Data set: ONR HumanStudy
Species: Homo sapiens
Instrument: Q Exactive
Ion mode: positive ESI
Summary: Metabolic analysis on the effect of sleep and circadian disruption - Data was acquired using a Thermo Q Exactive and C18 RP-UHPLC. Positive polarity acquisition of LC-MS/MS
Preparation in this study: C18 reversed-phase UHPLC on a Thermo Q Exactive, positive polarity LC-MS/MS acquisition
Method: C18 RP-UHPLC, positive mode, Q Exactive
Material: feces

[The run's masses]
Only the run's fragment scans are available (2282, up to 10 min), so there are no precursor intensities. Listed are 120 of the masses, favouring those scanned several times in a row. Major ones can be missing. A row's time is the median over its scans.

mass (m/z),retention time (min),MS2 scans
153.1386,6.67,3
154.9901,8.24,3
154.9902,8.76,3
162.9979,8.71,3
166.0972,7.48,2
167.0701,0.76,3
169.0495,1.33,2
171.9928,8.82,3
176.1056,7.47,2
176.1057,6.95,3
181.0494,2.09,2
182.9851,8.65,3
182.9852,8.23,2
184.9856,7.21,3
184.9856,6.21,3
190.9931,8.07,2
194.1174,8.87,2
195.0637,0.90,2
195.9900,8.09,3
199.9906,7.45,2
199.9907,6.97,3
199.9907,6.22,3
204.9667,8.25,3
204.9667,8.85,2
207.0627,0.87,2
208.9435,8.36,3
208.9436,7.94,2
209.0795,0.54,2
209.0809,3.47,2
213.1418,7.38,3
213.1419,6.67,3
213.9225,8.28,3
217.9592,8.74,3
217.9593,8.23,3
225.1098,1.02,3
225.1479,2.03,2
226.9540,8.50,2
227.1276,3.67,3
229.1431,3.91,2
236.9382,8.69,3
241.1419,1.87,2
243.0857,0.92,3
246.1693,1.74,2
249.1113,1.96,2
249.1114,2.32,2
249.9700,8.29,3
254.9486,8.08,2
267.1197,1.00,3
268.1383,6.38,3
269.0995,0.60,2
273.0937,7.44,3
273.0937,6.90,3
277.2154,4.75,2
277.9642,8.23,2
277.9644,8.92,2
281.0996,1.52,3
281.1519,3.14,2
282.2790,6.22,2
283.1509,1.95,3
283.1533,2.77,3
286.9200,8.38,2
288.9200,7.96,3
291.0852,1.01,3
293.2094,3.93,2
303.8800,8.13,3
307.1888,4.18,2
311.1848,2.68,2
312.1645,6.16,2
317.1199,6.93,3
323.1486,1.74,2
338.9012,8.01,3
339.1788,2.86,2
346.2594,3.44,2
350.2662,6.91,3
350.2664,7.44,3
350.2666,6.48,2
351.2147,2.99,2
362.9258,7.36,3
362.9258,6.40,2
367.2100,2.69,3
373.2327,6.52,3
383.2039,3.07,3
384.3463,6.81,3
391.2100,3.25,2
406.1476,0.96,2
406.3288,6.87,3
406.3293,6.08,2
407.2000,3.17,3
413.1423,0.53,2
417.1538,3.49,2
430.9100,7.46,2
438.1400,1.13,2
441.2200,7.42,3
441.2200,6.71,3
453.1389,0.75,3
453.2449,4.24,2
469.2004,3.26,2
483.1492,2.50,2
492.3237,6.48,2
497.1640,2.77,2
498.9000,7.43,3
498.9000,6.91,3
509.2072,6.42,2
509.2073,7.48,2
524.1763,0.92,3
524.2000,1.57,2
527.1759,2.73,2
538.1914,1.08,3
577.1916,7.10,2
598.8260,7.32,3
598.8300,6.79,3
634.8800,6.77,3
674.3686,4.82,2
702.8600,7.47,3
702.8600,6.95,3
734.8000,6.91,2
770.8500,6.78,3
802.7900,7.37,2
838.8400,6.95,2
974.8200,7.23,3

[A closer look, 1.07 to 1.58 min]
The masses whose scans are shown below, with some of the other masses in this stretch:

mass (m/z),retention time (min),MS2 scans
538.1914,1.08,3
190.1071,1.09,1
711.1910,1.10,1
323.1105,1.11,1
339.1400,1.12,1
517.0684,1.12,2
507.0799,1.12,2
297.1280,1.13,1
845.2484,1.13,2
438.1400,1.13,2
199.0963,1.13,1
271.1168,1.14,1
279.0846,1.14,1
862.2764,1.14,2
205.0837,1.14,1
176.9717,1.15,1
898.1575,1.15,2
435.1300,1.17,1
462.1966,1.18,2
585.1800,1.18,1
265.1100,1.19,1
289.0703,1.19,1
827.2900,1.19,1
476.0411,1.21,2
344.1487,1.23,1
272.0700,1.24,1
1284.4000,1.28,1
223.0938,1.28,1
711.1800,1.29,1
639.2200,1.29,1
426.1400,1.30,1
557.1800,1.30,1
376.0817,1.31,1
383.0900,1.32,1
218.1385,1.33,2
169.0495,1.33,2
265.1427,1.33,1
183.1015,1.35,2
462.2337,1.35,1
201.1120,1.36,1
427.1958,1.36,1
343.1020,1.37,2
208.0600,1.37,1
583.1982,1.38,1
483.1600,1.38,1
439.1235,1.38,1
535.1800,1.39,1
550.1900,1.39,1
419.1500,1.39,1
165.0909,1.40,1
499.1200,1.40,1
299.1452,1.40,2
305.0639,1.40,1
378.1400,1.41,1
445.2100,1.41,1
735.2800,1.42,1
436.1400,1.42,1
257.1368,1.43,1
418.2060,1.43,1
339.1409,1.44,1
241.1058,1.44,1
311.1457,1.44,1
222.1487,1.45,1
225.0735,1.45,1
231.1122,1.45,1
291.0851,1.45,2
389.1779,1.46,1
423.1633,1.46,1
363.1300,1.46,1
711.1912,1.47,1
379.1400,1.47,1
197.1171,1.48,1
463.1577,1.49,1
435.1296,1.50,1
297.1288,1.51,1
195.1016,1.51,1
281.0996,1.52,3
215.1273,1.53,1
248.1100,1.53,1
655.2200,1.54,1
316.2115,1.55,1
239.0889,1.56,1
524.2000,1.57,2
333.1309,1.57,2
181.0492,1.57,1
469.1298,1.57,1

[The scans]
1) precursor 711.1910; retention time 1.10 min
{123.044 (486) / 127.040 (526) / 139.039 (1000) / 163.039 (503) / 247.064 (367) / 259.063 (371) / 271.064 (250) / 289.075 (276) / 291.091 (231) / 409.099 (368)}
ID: C35H35O16+; most likely C35H34O16 as [M+H]+. No structure assigned. Confidence 0.72.
Peaks:
- m/z 409.099 C15H21O13+
- m/z 291.091 C8H19O11+
- m/z 289.075 C8H17O11+
- m/z 271.064 C8H15O10+
- m/z 163.039 C9H7O3+
- m/z 139.039 C7H7O3+
- m/z 123.044 C7H7O2+

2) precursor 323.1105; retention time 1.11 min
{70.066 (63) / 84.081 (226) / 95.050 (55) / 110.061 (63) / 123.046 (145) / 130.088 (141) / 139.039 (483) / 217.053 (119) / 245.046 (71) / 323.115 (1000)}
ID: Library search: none. Formula: undetermined. Fragments with one fitting formula: 110.061 C6H8NO+, 84.081 C5H10N+, 70.066 C4H8N+. Possible markers: 84.081 (lysine or pipecolate immonium).

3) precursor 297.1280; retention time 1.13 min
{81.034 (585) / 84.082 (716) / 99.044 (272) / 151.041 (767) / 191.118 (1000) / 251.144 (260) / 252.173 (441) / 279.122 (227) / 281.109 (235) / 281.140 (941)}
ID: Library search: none. Formula: undetermined. Fragments with one fitting formula: 84.082 C5H10N+, 81.034 C5H5O+. Possible markers: 84.082 (lysine or pipecolate immonium).

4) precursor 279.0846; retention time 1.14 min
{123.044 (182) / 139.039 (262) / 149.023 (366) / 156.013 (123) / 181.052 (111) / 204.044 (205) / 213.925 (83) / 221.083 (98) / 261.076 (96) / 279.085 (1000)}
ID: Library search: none. Formula: undetermined.

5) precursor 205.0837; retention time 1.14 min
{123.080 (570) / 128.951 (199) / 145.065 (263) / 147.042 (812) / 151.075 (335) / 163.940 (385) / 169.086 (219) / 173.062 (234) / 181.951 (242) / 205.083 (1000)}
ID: Ion formula probably C10H14NaO3+. Confidence 0.63.
Peaks:
- m/z 205.083 C10H14NaO3+ (precursor)
- m/z 169.086 C9H13O3+ loss of CHNa
- m/z 151.075 C9H11O2+ loss of CH3NaO
- m/z 147.042 C7H8NaO2+ loss of C3H6O
- m/z 145.065 C10H9O+

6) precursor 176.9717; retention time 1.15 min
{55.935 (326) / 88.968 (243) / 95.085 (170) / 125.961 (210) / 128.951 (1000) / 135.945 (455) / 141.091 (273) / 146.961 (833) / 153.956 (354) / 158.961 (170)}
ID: Likely inorganic or metal-containing ion. Confidence 0.80.

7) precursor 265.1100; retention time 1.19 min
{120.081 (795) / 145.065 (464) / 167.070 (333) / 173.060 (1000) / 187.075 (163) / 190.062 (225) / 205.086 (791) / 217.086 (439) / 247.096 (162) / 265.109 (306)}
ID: Reads as calcium adduct ion (CaC11H19N3O2+). Confidence 0.63.

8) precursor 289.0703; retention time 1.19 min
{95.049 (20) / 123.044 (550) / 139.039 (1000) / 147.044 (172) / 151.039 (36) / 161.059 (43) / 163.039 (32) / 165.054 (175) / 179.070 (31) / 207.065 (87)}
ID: C15H13O6+; most likely C15H12O6 as [M+H]+. No structure assigned. Confidence 0.80. Class: Flavonoids.
Ranked candidates:
- O=C1C=CC(C2Oc3cc(O)cc(O)c3CC2O)=CC1=O as [M+H]+ 18%
- Epigallocatechin, Oc1cc(O)c2c(c1)OC(c1cc(O)c(O)c(O)c1)C(O)C2 as [M+H-H2O]+ 5%
- Oc1ccc2c(c1)OC1c3c(O)cc(O)cc3OC2C1O as [M+H]+ 3%
- something else 74%
Peaks:
- m/z 207.065 C11H11O4+ loss of C4H2O2
- m/z 165.054 C9H9O3+
- m/z 161.059 C10H9O2+
- m/z 147.044 C9H7O2+
- m/z 139.039 C7H7O3+
- m/z 123.044 C7H7O2+

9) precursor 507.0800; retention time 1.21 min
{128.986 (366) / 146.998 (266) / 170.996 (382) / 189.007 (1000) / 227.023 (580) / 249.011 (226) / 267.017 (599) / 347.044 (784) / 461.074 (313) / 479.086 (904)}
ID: Likely metal adduct ion. Confidence 0.75.

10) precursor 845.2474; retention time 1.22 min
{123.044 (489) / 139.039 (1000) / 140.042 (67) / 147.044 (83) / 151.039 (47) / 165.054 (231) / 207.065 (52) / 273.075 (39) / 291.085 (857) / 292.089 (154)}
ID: Ion formula probably C40H45O20+. Another ion of the same compound would help confirm this. Confidence 0.77.
Peaks:
- m/z 291.085 C15H15O6+
- m/z 207.065 C11H11O4+
- m/z 165.054 C9H9O3+
- m/z 151.039 C8H7O3+
- m/z 147.044 C9H7O2+
- m/z 139.039 C7H7O3+
- m/z 123.044 C7H7O2+

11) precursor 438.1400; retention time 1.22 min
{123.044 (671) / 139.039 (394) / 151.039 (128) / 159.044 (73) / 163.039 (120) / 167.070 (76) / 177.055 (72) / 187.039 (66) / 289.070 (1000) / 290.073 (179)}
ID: C20H24NO10+; most likely C20H20O10 as [M+NH4]+. No structure assigned. Confidence 0.99. Class: Flavonoids.
Peaks:
- m/z 289.070 C15H13O6+
- m/z 187.039 C11H7O3+
- m/z 177.055 C10H9O3+
- m/z 167.070 C9H11O3+
- m/z 163.039 C9H7O3+
- m/z 159.044 C10H7O2+
- m/z 151.039 C8H7O3+
- m/z 139.039 C7H7O3+
- m/z 123.044 C7H7O2+

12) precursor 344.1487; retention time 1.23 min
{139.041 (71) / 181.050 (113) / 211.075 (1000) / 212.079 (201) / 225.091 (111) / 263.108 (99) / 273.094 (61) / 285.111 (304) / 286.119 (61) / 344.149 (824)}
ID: Ion formula probably C19H22NO5+. Confidence 0.84.
Peaks:
- m/z 344.149 C19H22NO5+ (precursor)
- m/z 285.111 C17H17O4+ loss of C2H5NO
- m/z 263.108 C18H15O2+
- m/z 225.091 C15H13O2+
- m/z 211.075 C14H11O2+
- m/z 181.050 C9H9O4+

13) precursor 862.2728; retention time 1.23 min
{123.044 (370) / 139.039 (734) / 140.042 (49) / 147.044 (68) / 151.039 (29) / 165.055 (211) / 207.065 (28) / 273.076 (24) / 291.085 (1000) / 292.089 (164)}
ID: Ion formula probably C40H48NO20+. Another ion of the same compound would help confirm this. Confidence 0.73.
Peaks:
- m/z 291.085 C15H15O6+
- m/z 165.055 C9H9O3+
- m/z 147.044 C9H7O2+
- m/z 139.039 C7H7O3+
- m/z 123.044 C7H7O2+

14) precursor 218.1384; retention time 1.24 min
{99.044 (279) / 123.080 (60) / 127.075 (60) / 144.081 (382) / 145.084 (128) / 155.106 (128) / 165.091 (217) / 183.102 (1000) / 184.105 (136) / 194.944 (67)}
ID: C10H20NO4+; most likely C10H16O4 as [M+NH4]+. No structure assigned. Confidence 0.95.
Ranked candidates for C10H16O4 [M+NH4]+:
- 6,9-dioxo-decanoic acid, CC(=O)CCC(=O)CCCCC(=O)O 44%
- something else 56%
Peaks:
- m/z 183.102 C10H15O3+ loss of H2O + NH3
- m/z 165.091 C10H13O2+ loss of 2 H2O + NH3
- m/z 155.106 C9H15O2+ loss of CH5NO2
- m/z 127.075 C7H11O2+ loss of C3H9NO2
- m/z 99.044 C5H7O2+

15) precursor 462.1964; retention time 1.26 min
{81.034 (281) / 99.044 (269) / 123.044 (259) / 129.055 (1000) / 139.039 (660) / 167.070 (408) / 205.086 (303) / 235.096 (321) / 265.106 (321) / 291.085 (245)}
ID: C20H32NO11+; most likely C20H28O11 as [M+NH4]+. No structure assigned. Confidence 0.78.
Peaks:
- m/z 265.106 C14H17O5+
- m/z 235.096 C13H15O4+
- m/z 205.086 C12H13O3+
- m/z 167.070 C9H11O3+
- m/z 139.039 C7H7O3+
- m/z 129.055 C6H9O3+
- m/z 123.044 C7H7O2+
- m/z 99.044 C5H7O2+
- m/z 81.034 C5H5O+

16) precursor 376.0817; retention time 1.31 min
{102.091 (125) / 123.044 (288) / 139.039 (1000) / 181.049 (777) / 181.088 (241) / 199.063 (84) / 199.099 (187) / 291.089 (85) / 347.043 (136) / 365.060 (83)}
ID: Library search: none. Ranked ion formulas (unconfirmed): C16H19NNaO6S+, score 0.12.

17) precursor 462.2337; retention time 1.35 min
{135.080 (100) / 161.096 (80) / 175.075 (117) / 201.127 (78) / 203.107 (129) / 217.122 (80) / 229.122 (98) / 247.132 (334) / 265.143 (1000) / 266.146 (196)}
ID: C21H36NO10+; most likely C21H32O10 as [M+NH4]+. No structure assigned. Confidence 0.99. Class: Prenol lipids.
Ranked candidates for C21H32O10 [M+NH4]+:
- dihydrophaseic acid 4-O-glucoside, CC(C=CC1(O)C2(C)COC1(C)CC(OC1OC(CO)C(O)C(O)C1O)C2)=CC(=O)O 28%
- CC1C2(OC3OC(CO)C(O)C(O)C3O)CC34CC(=O)OC3(CC(O)C4C)C1(C)CO2 5%
- something else 67%
Peaks:
- m/z 265.143 C15H21O4+
- m/z 247.132 C15H19O3+
- m/z 229.122 C15H17O2+
- m/z 217.122 C14H17O2+
- m/z 203.107 C13H15O2+
- m/z 201.127 C14H17O+
- m/z 175.075 C11H11O2+
- m/z 161.096 C11H13O+
- m/z 135.080 C9H11O+

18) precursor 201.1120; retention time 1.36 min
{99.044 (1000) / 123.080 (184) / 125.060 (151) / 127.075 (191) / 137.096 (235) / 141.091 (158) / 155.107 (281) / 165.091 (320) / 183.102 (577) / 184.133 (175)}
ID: Comes out with scan 14, and the two masses fit one molecule, C10H16O4, as [M+NH4]+ there and [M+H]+ here. So this ion is probably C10H17O4+.
Peaks:
- m/z 183.102 C10H15O3+ loss of H2O
- m/z 165.091 C10H13O2+ loss of 2 H2O
- m/z 155.107 C9H15O2+ loss of CH2O2
- m/z 141.091 C8H13O2+ loss of C2H4O2
- m/z 137.096 C9H13O+ loss of CH2O2 + H2O
- m/z 127.075 C7H11O2+ loss of C3H6O2
- m/z 125.060 C7H9O2+ loss of C3H8O2
- m/z 99.044 C5H7O2+

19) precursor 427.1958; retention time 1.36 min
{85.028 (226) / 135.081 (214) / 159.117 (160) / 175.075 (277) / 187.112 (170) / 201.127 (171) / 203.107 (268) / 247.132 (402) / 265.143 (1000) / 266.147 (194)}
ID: Elutes with scan 17, and the two masses fit one molecule, C21H32O10, as [M+NH4]+ there and [M+H-H2O]+ here. That would make the ion C21H31O9+.
Peaks:
- m/z 265.143 C15H21O4+
- m/z 247.132 C15H19O3+
- m/z 203.107 C13H15O2+
- m/z 201.127 C14H17O+
- m/z 187.112 C13H15O+
- m/z 175.075 C11H11O2+
- m/z 159.117 C12H15+
- m/z 135.081 C9H11O+
- m/z 85.028 C4H5O2+

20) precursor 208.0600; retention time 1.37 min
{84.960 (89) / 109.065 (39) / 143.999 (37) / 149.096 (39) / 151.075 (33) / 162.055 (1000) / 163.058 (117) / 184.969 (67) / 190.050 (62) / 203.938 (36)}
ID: C10H10NO4+; most likely C10H9NO4 as [M+H]+. No structure assigned. Confidence 0.88.
Peaks:
- m/z 190.050 C10H8NO3+ loss of H2O
- m/z 162.055 C9H8NO2+ loss of CH2O2

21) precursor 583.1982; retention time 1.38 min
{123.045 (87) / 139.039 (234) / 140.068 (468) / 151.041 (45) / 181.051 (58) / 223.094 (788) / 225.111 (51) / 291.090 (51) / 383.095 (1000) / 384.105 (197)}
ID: C25H36NaO14+; most likely C25H36O14 as [M+Na]+. No structure assigned. Confidence 0.72.
Peaks:
- m/z 291.090 C8H19O11+
- m/z 225.111 C12H17O4+
- m/z 223.094 C10H16NaO4+
- m/z 139.039 C7H7O3+
- m/z 123.045 C7H7O2+

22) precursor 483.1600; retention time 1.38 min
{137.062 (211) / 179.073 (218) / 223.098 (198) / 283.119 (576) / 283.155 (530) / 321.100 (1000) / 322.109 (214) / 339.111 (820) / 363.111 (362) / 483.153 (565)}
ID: Elutes with scan 17, and together they fit one molecule, C21H32O10, as [M+NH4]+ there and [M+K]+ here. From this scan alone: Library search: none. Formula: undetermined.

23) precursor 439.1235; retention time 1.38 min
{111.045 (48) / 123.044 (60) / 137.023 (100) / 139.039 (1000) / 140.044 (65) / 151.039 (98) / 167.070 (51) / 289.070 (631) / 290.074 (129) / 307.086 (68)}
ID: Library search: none. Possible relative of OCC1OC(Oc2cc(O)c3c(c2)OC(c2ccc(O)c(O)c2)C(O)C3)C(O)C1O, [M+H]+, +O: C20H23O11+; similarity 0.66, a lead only. Formula: undetermined.

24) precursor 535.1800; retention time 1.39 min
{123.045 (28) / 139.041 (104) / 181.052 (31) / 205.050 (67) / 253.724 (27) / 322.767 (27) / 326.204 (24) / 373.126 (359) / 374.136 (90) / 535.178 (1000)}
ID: Ion formula probably C24H32NaO12+. A better scan would help confirm this. Confidence 0.70.
Peaks:
- m/z 535.178 C24H32NaO12+ (precursor)
- m/z 373.126 C18H22NaO7+
- m/z 205.050 C11H9O4+
- m/z 123.045 C7H7O2+

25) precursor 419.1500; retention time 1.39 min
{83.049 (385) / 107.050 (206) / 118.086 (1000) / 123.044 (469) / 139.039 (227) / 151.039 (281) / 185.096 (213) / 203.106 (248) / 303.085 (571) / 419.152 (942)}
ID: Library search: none. Formula: undetermined. Fragments with one fitting formula: 118.086 C5H12NO2+, 107.050 C7H7O+.

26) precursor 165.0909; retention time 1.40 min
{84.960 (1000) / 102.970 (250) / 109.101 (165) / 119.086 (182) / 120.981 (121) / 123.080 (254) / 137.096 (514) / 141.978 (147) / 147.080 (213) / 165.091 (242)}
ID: Comes out with scan 14, and the two masses fit one molecule, C10H16O4, as [M+NH4]+ there and [M+H-2H2O]+ here. That would make the ion C10H13O2+.
Peaks:
- m/z 165.091 C10H13O2+ (precursor)
- m/z 147.080 C10H11O+ loss of H2O
- m/z 137.096 C9H13O+ loss of CO
- m/z 119.086 C9H11+ loss of CH2O2
- m/z 109.101 C8H13+ loss of C2O2

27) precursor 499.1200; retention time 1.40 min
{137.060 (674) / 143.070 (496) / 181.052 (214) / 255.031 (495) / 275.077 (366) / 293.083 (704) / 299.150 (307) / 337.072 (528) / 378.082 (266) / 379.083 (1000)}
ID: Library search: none. Formula: undetermined.

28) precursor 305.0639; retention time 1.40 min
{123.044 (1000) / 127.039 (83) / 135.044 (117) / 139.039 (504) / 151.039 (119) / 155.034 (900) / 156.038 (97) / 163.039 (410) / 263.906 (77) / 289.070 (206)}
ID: Ion formula probably C15H13O7+. A better scan would help confirm this. Confidence 0.51.
Peaks:
- m/z 163.039 C9H7O3+
- m/z 155.034 C7H7O4+
- m/z 151.039 C8H7O3+
- m/z 139.039 C7H7O3+
- m/z 135.044 C8H7O2+
- m/z 127.039 C6H7O3+
- m/z 123.044 C7H7O2+

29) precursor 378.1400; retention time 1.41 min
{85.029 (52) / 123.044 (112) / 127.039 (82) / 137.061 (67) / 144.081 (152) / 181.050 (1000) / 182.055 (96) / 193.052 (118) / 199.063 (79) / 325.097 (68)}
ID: C15H24NO10+; most likely C15H20O10 as [M+NH4]+. No structure assigned. Confidence 0.95.
Ranked candidates for C15H20O10 [M+NH4]+:
- COc1cc(C(=O)OCC2OC(O)C(O)C(O)C2O)cc(OC)c1O 13%
- something else 87%
Peaks:
- m/z 181.050 C9H9O4+
- m/z 127.039 C6H7O3+
- m/z 123.044 C7H7O2+
- m/z 85.029 C4H5O2+

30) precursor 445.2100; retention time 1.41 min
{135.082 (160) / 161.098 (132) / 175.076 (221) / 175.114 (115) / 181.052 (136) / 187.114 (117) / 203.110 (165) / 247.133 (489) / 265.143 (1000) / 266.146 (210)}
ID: Elutes with scan 17, and together they fit one molecule, C21H32O10, as [M+NH4]+ there and [M+H]+ here. Tentatively dihydrophaseic acid 4-O-glucoside, CC(C=CC1(O)C2(C)COC1(C)CC(OC1OC(CO)C(O)C(O)C1O)C2)=CC(=O)O or a related isomer (C21H32O10, [M+H]+). A better scan would help confirm this. Confidence 0.55.
Peaks:
- m/z 265.143 C15H21O4+
- m/z 247.133 C15H19O3+
- m/z 175.076 C11H11O2+

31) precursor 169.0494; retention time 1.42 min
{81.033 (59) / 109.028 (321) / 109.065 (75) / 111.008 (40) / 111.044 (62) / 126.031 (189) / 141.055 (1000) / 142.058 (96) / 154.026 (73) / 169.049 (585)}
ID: C8H9O4+; most likely C8H8O4 as [M+H]+. No structure assigned. Confidence 0.83.
Peaks:
- m/z 169.049 C8H9O4+ (precursor)
- m/z 141.055 C7H9O3+ loss of CO
- m/z 111.044 C6H7O2+ loss of C2H2O2
- m/z 111.008 C5H3O3+ loss of C3H6O
- m/z 109.028 C6H5O2+ loss of C2H4O2
- m/z 81.033 C5H5O+ loss of C3H4O3

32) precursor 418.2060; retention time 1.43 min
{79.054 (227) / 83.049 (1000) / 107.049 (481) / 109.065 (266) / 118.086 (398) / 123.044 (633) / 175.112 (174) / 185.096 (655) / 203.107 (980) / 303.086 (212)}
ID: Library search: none. Formula: undetermined. Fragments with one fitting formula: 118.086 C5H12NO2+, 79.054 C6H7+.

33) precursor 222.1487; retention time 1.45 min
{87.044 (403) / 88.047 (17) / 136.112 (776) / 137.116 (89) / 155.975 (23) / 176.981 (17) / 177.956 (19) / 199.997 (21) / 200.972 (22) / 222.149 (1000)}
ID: Ion formula C13H20NO2+; adduct and structure open. Confidence 1.00.
Peaks:
- m/z 222.149 C13H20NO2+ (precursor)
- m/z 136.112 C9H14N+ loss of C4H6O2
- m/z 87.044 C4H7O2+

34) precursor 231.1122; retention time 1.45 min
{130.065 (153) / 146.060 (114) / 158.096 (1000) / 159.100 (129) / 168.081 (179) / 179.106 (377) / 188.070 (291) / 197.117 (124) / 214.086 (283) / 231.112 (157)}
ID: Level 3: C13H14N2O2 | [M+H]+ | Tetrahydroharman-3-carboxylic acid or isomer | CC1NC(C(=O)O)Cc2c1[nH]c1ccccc21. (Alkaloids and derivatives > Harmala alkaloids).
Peaks:
- m/z 231.112 C13H15N2O2+ (precursor)
- m/z 214.086 C13H12NO2+ loss of NH3
- m/z 188.070 C11H10NO2+ loss of C2H5N
- m/z 168.081 C12H10N+ loss of CH5NO2
- m/z 158.096 C11H12N+ loss of C2H3NO2
- m/z 146.060 C9H8NO+ loss of C4H7NO
- m/z 130.065 C9H8N+

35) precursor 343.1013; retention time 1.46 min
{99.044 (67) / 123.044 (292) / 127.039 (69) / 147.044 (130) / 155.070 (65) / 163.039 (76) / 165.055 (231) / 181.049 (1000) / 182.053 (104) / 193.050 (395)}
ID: Comes out with scan 29, and the two masses fit one molecule, C15H20O10, as [M+NH4]+ there and [M+H-H2O]+ here. That would make the ion C15H19O9+.
Peaks:
- m/z 193.050 C10H9O4+
- m/z 181.049 C9H9O4+
- m/z 165.055 C9H9O3+
- m/z 163.039 C9H7O3+
- m/z 155.070 C8H11O3+
- m/z 147.044 C9H7O2+
- m/z 127.039 C6H7O3+
- m/z 123.044 C7H7O2+
- m/z 99.044 C5H7O2+

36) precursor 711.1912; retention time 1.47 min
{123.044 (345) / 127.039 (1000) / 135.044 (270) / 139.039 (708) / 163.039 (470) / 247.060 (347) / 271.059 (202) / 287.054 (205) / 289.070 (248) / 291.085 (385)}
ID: C35H35O16+; most likely C35H34O16 as [M+H]+. No structure assigned. Confidence 0.97. Class: Flavonoids.
Ranked candidates for C35H34O16 [M+H]+:
- Oc1cc(O)c2c(c1)OC(c1ccc(O)c(O)c1)C(OC1OCC(O)C(O)C1O)C2c1c(O)cc(O)c2c1OC(c1ccc(O)c(O)c1)C(O)C2 (in silico) 16%
- Oc1cc(O)c2c(c1)OC(c1ccc(O)c(O)c1)C(O)C2c1c(OC2OCC(O)C(O)C2O)cc(O)c2c1OC(c1ccc(O)c(O)c1)C(O)C2 6%
- something else 78%
Peaks:
- m/z 291.085 C15H15O6+
- m/z 289.070 C15H13O6+
- m/z 287.054 C15H11O6+
- m/z 271.059 C15H11O5+
- m/z 247.060 C13H11O5+
- m/z 163.039 C9H7O3+
- m/z 139.039 C7H7O3+
- m/z 135.044 C8H7O2+
- m/z 127.039 C6H7O3+
- m/z 123.044 C7H7O2+

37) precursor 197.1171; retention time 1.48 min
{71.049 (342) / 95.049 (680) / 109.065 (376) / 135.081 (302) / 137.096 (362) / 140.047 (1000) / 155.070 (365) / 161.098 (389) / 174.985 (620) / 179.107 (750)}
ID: Ion formula C11H17O3+; adduct and structure open. Confidence 1.00.
Peaks:
- m/z 179.107 C11H15O2+ loss of H2O
- m/z 155.070 C8H11O3+ loss of C3H6
- m/z 137.096 C9H13O+ loss of C2H4O2
- m/z 135.081 C9H11O+ loss of C2H6O2
- m/z 109.065 C7H9O+ loss of C4H8O2
- m/z 95.049 C6H7O+
- m/z 71.049 C4H7O+

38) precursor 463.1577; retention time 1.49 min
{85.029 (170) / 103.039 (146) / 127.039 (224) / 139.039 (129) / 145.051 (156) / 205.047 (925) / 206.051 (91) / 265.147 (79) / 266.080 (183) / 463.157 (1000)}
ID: C21H28NaO10+; most likely C21H28O10 as [M+Na]+. No structure assigned. A better scan would help confirm this. Confidence 0.86.
Ranked candidates for C21H28O10 [M+Na]+:
- COc1cc(C(O)C(CO)Oc2c(OC)cc(C(O)C(O)CO)cc2OC)ccc1O 17%
- something else 83%
Peaks:
- m/z 463.157 C21H28NaO10+ (precursor)
- m/z 205.047 C9H10NaO4+
- m/z 139.039 C7H7O3+
- m/z 127.039 C6H7O3+
- m/z 103.039 C4H7O3+
- m/z 85.029 C4H5O2+

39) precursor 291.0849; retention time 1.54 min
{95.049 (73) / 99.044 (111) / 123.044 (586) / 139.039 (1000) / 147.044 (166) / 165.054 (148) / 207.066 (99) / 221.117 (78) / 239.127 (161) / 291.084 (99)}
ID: Ion formula C15H15O6+; adduct and structure open. Confidence 1.00. Class: Flavonoids.
Peaks:
- m/z 291.084 C15H15O6+ (precursor)
- m/z 207.066 C11H11O4+ loss of C4H4O2
- m/z 165.054 C9H9O3+
- m/z 147.044 C9H7O2+
- m/z 139.039 C7H7O3+
- m/z 123.044 C7H7O2+
- m/z 99.044 C5H7O2+
- m/z 95.049 C6H7O+

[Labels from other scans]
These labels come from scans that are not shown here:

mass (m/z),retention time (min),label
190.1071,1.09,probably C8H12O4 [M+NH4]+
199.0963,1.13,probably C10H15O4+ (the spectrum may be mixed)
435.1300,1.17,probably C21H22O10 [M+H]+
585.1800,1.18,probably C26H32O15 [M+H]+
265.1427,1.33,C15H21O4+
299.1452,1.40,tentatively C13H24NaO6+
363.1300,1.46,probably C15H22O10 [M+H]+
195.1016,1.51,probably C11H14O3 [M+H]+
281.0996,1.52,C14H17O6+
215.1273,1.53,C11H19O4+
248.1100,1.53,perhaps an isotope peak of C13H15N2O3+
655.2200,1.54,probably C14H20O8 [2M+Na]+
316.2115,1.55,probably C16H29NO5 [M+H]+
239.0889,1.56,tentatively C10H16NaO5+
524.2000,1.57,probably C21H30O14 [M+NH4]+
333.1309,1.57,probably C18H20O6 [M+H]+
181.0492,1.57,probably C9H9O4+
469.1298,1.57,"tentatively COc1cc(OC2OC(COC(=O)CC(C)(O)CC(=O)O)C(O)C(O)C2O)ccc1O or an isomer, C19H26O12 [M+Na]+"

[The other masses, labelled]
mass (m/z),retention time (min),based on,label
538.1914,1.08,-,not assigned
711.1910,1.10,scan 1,probably C35H34O16 [M+H]+
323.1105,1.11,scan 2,not assigned
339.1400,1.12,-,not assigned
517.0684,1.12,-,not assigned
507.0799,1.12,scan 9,probably a metal adduct ion
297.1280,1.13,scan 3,not assigned
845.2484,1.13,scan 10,tentatively C40H45O20+
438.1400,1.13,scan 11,probably C20H20O10 [M+NH4]+
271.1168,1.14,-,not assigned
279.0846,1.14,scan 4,not assigned
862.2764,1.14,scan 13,tentatively C40H48NO20+
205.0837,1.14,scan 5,tentatively C10H14NaO3+
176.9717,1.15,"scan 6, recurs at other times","probably an inorganic or metal-containing ion (perhaps background, or a peak's tail)"
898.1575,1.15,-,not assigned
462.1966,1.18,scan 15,probably C20H28O11 [M+NH4]+
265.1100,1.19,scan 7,probably a calcium adduct ion
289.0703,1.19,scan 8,probably C15H12O6 [M+H]+
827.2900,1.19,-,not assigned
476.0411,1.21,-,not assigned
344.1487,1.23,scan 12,tentatively C19H22NO5+
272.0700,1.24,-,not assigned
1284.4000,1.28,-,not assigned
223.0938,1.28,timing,probably [M+Na]+ of the molecule that gives 218.1385 (C10H16O4)
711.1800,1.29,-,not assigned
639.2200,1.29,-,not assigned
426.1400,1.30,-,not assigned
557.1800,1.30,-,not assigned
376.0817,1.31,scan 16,not assigned
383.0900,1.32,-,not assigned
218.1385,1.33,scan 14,probably C10H16O4 [M+NH4]+
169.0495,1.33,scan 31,probably C8H8O4 [M+H]+
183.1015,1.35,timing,probably [M+H-H2O]+ of the molecule that gives 218.1385 (C10H16O4)
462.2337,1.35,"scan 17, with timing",probably [M+NH4]+ of the molecule that gives 445.2100 (tentatively dihydrophaseic acid 4-O-glucoside or an isomer)
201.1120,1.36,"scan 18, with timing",probably [M+H]+ of the molecule that gives 218.1385 (C10H16O4)
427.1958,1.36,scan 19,probably C21H30O9 [M+H]+
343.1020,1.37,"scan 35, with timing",probably [M+H-H2O]+ of the molecule that gives 378.1400 (C15H20O10)
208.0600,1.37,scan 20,probably C10H9NO4 [M+H]+
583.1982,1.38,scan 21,probably C25H36O14 [M+Na]+
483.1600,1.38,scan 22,not assigned
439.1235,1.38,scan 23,not assigned
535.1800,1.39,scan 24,tentatively C24H32NaO12+
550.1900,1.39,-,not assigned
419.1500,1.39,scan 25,not assigned
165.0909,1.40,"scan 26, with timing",probably [M+H-2H2O]+ of the molecule that gives 218.1385 (C10H16O4)
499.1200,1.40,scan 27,not assigned
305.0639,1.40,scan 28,tentatively C15H13O7+
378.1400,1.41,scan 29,probably C15H20O10 [M+NH4]+
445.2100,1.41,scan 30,"tentatively dihydrophaseic acid 4-O-glucoside or an isomer, C21H32O10 [M+H]+"
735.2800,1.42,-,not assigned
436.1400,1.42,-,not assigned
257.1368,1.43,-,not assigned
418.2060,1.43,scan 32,not assigned
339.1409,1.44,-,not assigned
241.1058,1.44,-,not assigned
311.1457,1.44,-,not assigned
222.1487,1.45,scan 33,C13H20NO2+
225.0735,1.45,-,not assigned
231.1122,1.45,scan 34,"tentatively Tetrahydroharman-3-carboxylic acid or an isomer, C13H14N2O2 [M+H]+"
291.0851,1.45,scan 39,C15H15O6+
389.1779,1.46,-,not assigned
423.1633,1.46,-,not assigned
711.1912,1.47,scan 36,probably C35H34O16 [M+H]+
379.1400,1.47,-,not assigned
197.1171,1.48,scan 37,C11H17O3+
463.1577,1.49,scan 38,probably C21H28O10 [M+Na]+
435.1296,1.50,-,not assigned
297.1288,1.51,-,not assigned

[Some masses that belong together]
- At 1.33 min, 5 masses probably come from one molecule, C10H16O4: 218.1385 [M+NH4]+, 201.1120 [M+H]+, 223.0938 [M+Na]+, 183.1015 [M+H-H2O]+ and 165.0909 [M+H-2H2O]+.
- At 1.41 min, 2 masses probably come from one molecule, C15H20O10: 378.1400 [M+NH4]+ and 343.1020 [M+H-H2O]+.
- At 1.41 min, 2 masses probably come from one molecule, tentatively dihydrophaseic acid 4-O-glucoside or an isomer (C21H32O10): 445.2100 [M+H]+ and 462.2337 [M+NH4]+.